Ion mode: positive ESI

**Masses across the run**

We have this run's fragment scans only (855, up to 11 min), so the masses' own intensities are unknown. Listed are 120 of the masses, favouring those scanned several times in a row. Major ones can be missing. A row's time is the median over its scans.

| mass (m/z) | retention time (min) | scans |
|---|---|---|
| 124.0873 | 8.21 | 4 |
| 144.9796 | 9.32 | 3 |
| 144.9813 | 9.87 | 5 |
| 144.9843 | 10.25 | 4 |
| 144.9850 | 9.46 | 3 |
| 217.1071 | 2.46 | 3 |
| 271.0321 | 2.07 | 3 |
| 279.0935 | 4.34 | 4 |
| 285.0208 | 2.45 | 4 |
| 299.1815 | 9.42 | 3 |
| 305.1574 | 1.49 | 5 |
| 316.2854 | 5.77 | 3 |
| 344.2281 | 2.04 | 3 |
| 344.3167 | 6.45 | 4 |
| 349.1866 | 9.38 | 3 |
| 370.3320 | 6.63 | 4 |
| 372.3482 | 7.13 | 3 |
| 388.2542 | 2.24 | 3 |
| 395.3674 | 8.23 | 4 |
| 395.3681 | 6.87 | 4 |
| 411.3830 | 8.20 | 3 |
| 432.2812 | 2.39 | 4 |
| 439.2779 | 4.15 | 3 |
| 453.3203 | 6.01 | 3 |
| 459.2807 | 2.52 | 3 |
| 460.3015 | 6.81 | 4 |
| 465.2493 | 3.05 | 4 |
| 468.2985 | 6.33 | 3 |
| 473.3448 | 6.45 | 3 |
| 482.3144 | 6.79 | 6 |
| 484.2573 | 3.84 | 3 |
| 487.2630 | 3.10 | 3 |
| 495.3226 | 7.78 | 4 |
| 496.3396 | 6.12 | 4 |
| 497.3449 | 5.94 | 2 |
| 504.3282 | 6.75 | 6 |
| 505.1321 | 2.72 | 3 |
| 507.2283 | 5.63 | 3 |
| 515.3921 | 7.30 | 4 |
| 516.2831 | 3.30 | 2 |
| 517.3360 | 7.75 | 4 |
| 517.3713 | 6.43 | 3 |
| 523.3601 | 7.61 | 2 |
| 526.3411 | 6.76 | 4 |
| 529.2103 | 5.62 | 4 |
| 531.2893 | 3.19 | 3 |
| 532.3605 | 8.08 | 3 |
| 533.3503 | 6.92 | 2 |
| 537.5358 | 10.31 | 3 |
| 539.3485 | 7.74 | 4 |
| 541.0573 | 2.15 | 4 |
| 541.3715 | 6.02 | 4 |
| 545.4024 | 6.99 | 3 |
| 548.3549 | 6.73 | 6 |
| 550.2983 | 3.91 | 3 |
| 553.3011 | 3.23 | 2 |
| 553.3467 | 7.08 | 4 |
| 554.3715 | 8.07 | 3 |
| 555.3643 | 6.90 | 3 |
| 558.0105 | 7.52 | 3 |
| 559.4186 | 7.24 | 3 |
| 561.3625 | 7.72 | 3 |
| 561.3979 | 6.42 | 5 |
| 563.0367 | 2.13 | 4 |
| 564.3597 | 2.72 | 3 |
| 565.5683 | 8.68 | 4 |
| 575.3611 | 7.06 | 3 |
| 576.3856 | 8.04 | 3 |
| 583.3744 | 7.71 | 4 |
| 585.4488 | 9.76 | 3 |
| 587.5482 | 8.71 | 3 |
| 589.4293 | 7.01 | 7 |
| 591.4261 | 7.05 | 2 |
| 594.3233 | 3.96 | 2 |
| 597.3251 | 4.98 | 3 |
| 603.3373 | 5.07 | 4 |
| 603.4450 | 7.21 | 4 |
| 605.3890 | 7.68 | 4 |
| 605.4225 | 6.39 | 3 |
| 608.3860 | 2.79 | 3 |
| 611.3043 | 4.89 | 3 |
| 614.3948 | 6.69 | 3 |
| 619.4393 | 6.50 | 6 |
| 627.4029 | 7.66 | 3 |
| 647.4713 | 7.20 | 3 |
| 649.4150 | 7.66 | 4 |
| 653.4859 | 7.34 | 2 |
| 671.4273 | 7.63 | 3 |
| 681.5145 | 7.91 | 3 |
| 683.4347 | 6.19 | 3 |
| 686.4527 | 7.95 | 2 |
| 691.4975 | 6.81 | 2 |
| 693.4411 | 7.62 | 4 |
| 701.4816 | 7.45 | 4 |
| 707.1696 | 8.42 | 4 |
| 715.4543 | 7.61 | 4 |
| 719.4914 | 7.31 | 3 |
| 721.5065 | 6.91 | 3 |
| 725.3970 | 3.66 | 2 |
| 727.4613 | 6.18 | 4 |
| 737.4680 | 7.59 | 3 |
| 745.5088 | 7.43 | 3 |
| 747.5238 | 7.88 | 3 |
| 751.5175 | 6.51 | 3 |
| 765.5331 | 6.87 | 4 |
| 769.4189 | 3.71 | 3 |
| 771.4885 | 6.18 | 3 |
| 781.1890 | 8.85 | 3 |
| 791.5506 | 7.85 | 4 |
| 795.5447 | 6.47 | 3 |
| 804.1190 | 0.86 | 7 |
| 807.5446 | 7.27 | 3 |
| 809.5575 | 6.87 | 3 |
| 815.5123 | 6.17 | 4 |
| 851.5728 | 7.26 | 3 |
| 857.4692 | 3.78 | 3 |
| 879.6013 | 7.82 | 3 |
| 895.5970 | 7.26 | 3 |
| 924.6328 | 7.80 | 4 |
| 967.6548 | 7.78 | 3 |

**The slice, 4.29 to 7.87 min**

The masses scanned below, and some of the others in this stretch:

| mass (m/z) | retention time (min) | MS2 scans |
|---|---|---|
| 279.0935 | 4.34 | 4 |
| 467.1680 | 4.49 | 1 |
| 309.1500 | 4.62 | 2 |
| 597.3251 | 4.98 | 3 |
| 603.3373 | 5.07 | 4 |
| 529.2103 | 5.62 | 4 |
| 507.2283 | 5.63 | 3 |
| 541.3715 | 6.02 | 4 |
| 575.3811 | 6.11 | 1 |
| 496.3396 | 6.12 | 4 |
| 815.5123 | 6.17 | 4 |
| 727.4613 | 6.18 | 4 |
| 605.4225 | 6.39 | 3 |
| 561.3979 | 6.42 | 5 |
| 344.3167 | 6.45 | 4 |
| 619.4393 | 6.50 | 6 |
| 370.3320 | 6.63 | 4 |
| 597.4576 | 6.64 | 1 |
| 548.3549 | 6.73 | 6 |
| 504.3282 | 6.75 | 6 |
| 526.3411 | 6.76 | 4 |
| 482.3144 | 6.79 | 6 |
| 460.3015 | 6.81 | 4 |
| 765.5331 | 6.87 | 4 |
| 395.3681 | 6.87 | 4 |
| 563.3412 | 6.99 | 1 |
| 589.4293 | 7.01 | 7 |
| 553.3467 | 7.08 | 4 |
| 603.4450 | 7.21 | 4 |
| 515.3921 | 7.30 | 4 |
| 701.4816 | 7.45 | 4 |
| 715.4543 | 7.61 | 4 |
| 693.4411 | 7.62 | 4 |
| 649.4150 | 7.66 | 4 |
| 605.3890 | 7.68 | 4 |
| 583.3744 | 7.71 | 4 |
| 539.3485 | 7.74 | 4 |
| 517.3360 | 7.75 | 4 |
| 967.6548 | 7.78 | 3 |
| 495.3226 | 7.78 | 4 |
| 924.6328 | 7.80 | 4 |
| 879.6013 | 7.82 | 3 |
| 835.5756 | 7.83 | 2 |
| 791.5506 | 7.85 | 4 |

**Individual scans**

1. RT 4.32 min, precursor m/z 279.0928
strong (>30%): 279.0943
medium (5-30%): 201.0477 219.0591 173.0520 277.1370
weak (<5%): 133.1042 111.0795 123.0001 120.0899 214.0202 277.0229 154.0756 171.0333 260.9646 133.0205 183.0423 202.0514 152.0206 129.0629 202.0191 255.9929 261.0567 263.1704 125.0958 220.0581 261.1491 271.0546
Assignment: The ion is C18H16OP+.

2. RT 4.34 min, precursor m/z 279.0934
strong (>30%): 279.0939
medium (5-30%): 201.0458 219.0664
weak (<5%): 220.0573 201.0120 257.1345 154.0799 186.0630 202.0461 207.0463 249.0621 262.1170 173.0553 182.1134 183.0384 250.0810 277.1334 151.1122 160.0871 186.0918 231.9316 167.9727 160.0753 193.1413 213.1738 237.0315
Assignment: Tentatively Triphenylphosphine oxide, O=P(c1ccccc1)(c1ccccc1)c1ccccc1 (C18H15OP, [M+H]+).

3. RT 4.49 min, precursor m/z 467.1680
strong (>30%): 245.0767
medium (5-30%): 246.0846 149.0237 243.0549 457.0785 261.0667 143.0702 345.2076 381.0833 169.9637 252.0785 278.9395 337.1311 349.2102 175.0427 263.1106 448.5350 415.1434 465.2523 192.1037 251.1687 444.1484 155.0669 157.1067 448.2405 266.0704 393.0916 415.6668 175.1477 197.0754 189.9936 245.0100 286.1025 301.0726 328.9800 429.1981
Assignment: The ion is C24H28NaO8+.

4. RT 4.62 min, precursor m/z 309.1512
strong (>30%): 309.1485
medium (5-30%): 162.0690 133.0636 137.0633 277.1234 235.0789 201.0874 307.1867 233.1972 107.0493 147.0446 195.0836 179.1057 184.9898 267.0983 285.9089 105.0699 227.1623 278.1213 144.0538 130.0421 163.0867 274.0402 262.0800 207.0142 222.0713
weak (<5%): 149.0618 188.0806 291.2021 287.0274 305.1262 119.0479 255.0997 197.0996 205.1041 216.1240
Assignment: Small ions: 107.0493 C7H7O+, 105.0699 C8H9+.

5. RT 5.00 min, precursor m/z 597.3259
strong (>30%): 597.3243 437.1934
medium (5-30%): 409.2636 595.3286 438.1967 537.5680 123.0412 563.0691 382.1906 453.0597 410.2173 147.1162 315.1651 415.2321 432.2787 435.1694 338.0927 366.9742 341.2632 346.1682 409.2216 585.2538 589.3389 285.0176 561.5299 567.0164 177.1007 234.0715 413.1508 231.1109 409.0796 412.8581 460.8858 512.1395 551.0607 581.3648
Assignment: Tentative composition C29H50NaO11+. A better scan would help confirm this.

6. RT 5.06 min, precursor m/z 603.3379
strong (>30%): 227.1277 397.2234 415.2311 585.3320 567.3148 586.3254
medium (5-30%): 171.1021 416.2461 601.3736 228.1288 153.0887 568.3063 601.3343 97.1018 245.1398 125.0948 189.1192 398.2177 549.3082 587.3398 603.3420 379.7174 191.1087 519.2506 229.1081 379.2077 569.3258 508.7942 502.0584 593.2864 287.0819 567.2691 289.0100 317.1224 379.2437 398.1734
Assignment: Tentative composition C30H51O12+. Another ion of the same compound would help confirm this.

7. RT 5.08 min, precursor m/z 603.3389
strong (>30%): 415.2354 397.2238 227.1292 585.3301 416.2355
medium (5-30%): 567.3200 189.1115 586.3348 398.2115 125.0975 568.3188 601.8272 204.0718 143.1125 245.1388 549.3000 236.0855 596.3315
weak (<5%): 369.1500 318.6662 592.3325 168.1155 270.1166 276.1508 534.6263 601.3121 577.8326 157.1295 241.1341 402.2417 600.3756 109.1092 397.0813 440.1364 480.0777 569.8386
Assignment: Tentative composition C30H51O12+. Another ion of the same compound would help confirm this.

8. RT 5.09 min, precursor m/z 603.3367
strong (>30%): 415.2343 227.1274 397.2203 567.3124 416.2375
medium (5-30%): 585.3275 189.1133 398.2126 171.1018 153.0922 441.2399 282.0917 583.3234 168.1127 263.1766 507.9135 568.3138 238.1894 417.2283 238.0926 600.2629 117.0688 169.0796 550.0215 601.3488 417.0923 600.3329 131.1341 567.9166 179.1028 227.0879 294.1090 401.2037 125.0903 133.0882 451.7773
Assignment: The ion is C30H51O12+. A better scan would help confirm this.

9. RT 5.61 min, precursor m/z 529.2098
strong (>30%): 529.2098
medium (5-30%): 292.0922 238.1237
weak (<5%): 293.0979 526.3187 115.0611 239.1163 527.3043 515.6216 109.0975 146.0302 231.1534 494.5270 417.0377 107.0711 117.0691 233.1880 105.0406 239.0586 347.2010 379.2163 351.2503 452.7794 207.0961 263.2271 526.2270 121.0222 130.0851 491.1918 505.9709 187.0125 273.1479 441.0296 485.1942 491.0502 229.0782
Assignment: Tentative composition C32H30N2NaO4+.

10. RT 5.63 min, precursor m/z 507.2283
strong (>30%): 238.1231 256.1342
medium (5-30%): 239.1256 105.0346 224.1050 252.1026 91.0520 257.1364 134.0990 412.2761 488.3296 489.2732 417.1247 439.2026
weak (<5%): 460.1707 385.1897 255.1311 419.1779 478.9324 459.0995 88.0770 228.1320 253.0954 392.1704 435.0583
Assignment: [M+H]+ of C32H30N2O4, probably Asperphenamate, O=C(NC(COC(=O)C(Cc1ccccc1)NC(=O)c1ccccc1)Cc1ccccc1)c1ccccc1. A better scan would help confirm this.
Fragment ions:
  439.2026 C28H27N2O3+ loss of C4H4O
  385.1897 C25H25N2O2+
  252.1026 C16H14NO2+
  238.1231 C16H16NO+
Possible structures for C32H30N2O4 [M+H]+ (probability):
  Asperphenamate, O=C(NC(COC(=O)C(Cc1ccccc1)NC(=O)c1ccccc1)Cc1ccccc1)c1ccccc1 0.77
  something else 0.23

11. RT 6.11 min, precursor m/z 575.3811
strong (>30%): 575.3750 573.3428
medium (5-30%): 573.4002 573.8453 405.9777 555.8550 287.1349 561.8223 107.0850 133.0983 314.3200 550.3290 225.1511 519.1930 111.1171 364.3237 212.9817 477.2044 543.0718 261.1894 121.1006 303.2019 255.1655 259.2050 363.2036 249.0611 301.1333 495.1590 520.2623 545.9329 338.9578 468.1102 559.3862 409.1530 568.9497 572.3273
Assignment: Small ions: 121.1006 C9H13+, 111.1171 C8H15+, 107.0850 C8H11+.

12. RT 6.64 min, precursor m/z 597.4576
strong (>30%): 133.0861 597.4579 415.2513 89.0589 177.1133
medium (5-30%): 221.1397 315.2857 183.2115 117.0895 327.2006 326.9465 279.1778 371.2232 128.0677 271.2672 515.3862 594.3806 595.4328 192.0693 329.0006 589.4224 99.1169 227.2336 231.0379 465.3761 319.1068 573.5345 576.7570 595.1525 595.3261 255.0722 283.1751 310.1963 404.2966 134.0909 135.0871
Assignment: The ion is C31H65O10+.
Fragment ions:
  597.4579 C31H65O10+ (precursor)
  465.3761 C25H53O7+
  415.2513 C18H39O10+
  327.2006 C14H31O8+
  283.1751 C12H27O7+
  133.0861 C6H13O3+
  99.1169 C7H15+
  89.0589 C4H9O2+
Possible structures for C31H64O10 [M+H]+ (probability):
  CCCCCCCCCCCCCOCCOCCOCCOCCOCCOCCOCCOCCOCCO 0.15
  CC(C)CCCCCCCCCCOCCOCCOCCOCCOCCOCCOCCOCCOCCO 0.05
  CCCCCCCC(CCCCC)OCCOCCOCCOCCOCCOCCOCCOCCOCCO 0.03
  something else 0.77

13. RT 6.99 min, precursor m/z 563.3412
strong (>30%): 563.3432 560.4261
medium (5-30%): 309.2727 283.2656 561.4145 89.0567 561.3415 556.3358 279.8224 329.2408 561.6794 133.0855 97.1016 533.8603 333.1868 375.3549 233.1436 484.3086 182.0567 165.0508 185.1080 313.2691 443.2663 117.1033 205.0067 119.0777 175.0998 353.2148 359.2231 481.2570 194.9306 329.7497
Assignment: Small ions: 133.0855 C6H13O3+, 97.1016 C7H13+. Often a marker: 133.0855 (polyethylene glycol unit); isomers are possible.

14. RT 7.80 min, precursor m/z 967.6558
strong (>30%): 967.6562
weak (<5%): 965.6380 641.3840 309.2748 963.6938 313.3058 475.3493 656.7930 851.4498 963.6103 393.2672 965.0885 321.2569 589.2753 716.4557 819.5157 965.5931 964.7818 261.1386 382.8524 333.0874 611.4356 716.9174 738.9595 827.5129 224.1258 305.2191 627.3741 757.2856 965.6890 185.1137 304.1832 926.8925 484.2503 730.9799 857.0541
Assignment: Tentative composition C48H96NaO17+. Another ion of the same compound would help confirm this.

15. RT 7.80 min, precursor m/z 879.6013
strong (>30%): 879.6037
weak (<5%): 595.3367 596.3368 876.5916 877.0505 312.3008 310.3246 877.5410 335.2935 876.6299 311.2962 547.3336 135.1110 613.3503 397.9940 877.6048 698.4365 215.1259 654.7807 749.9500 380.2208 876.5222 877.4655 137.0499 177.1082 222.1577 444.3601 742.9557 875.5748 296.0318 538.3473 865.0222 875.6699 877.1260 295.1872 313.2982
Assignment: Tentative composition C44H88NaO15+. Another ion of the same compound would help confirm this.

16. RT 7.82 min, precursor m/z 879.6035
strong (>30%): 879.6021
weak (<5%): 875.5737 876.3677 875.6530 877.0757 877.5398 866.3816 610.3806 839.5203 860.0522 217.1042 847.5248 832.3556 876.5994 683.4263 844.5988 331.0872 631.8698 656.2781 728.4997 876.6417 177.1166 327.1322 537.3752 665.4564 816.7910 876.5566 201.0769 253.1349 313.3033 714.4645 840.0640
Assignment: Tentative composition C44H88NaO15+. Another ion of the same compound would help confirm this.

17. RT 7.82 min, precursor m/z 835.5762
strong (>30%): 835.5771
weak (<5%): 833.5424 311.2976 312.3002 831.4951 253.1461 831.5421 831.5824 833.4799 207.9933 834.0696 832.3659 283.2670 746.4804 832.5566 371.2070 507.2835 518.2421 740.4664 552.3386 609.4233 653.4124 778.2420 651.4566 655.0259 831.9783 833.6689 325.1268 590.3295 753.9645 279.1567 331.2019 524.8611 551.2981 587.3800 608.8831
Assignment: Tentative composition C42H84NaO14+. Another ion of the same compound would help confirm this.

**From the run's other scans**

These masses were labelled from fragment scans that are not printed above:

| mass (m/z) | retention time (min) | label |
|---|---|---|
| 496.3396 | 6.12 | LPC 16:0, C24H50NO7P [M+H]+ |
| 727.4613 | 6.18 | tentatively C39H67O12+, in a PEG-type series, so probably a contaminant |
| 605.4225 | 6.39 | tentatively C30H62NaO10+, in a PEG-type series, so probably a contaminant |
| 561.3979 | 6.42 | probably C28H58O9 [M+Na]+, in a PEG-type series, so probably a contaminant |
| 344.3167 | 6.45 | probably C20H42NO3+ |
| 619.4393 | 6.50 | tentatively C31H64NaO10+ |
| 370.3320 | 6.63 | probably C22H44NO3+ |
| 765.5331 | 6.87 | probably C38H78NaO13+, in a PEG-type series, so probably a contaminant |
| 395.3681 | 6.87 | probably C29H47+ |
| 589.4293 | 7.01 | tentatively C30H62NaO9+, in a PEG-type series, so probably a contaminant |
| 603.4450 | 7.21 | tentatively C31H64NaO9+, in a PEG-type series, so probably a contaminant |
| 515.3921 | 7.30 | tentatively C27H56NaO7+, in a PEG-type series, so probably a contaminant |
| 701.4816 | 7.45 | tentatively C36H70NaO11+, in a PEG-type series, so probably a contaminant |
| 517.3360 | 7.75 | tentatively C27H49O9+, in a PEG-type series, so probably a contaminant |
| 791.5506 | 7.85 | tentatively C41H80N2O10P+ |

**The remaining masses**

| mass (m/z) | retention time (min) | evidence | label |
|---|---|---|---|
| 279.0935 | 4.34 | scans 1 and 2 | tentatively Triphenylphosphine oxide, C18H15OP [M+H]+, usually a lab contaminant |
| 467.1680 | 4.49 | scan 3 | probably C24H28NaO8+ |
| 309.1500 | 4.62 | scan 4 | unknown |
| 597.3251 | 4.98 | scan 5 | tentatively C29H50NaO11+ |
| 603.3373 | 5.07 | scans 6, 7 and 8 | tentatively C30H51O12+ |
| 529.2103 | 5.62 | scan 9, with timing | probably [M+Na]+ of the molecule that gives 507.2283 (likely Asperphenamate) |
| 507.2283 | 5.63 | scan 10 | likely Asperphenamate, C32H30N2O4 [M+H]+ |
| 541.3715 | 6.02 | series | likely a PEG-type polymer or detergent, in a series with steps of C2H4O |
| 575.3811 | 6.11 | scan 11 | unknown |
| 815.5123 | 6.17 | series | likely a PEG-type polymer or detergent, in a series with steps of C2H4O |
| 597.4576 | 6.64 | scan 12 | C31H65O10+ |
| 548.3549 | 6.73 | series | likely a PEG-type polymer or detergent, in a series with steps of C2H4O |
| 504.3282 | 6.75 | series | likely a PEG-type polymer or detergent, in a series with steps of C2H4O |
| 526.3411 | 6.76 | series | likely a PEG-type polymer or detergent, in a series with steps of C2H4O |
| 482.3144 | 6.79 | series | likely a PEG-type polymer or detergent, in a series with steps of C2H4O |
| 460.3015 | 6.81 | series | likely a PEG-type polymer or detergent, in a series with steps of C2H4O |
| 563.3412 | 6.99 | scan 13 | unknown |
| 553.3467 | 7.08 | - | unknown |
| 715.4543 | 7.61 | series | likely a PEG-type polymer or detergent, in a series with steps of C2H4O |
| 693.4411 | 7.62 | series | likely a PEG-type polymer or detergent, in a series with steps of C2H4O |
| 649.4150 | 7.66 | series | likely a PEG-type polymer or detergent, in a series with steps of C2H4O |
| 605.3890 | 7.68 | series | likely a PEG-type polymer or detergent, in a series with steps of C2H4O |
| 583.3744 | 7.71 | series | likely a PEG-type polymer or detergent, in a series with steps of C2H4O |
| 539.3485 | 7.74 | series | likely a PEG-type polymer or detergent, in a series with steps of C2H4O |
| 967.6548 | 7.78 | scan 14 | tentatively C48H96NaO17+ |
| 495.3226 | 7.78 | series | likely a PEG-type polymer or detergent, in a series with steps of C2H4O |
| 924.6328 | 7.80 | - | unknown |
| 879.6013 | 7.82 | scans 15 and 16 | tentatively C44H88NaO15+ |
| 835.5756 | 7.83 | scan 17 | tentatively C42H84NaO14+ |

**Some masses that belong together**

- At 5.63 min, 2 masses probably come from one molecule, likely Asperphenamate (C32H30N2O4): 507.2283 [M+H]+ and 529.2103 [M+Na]+.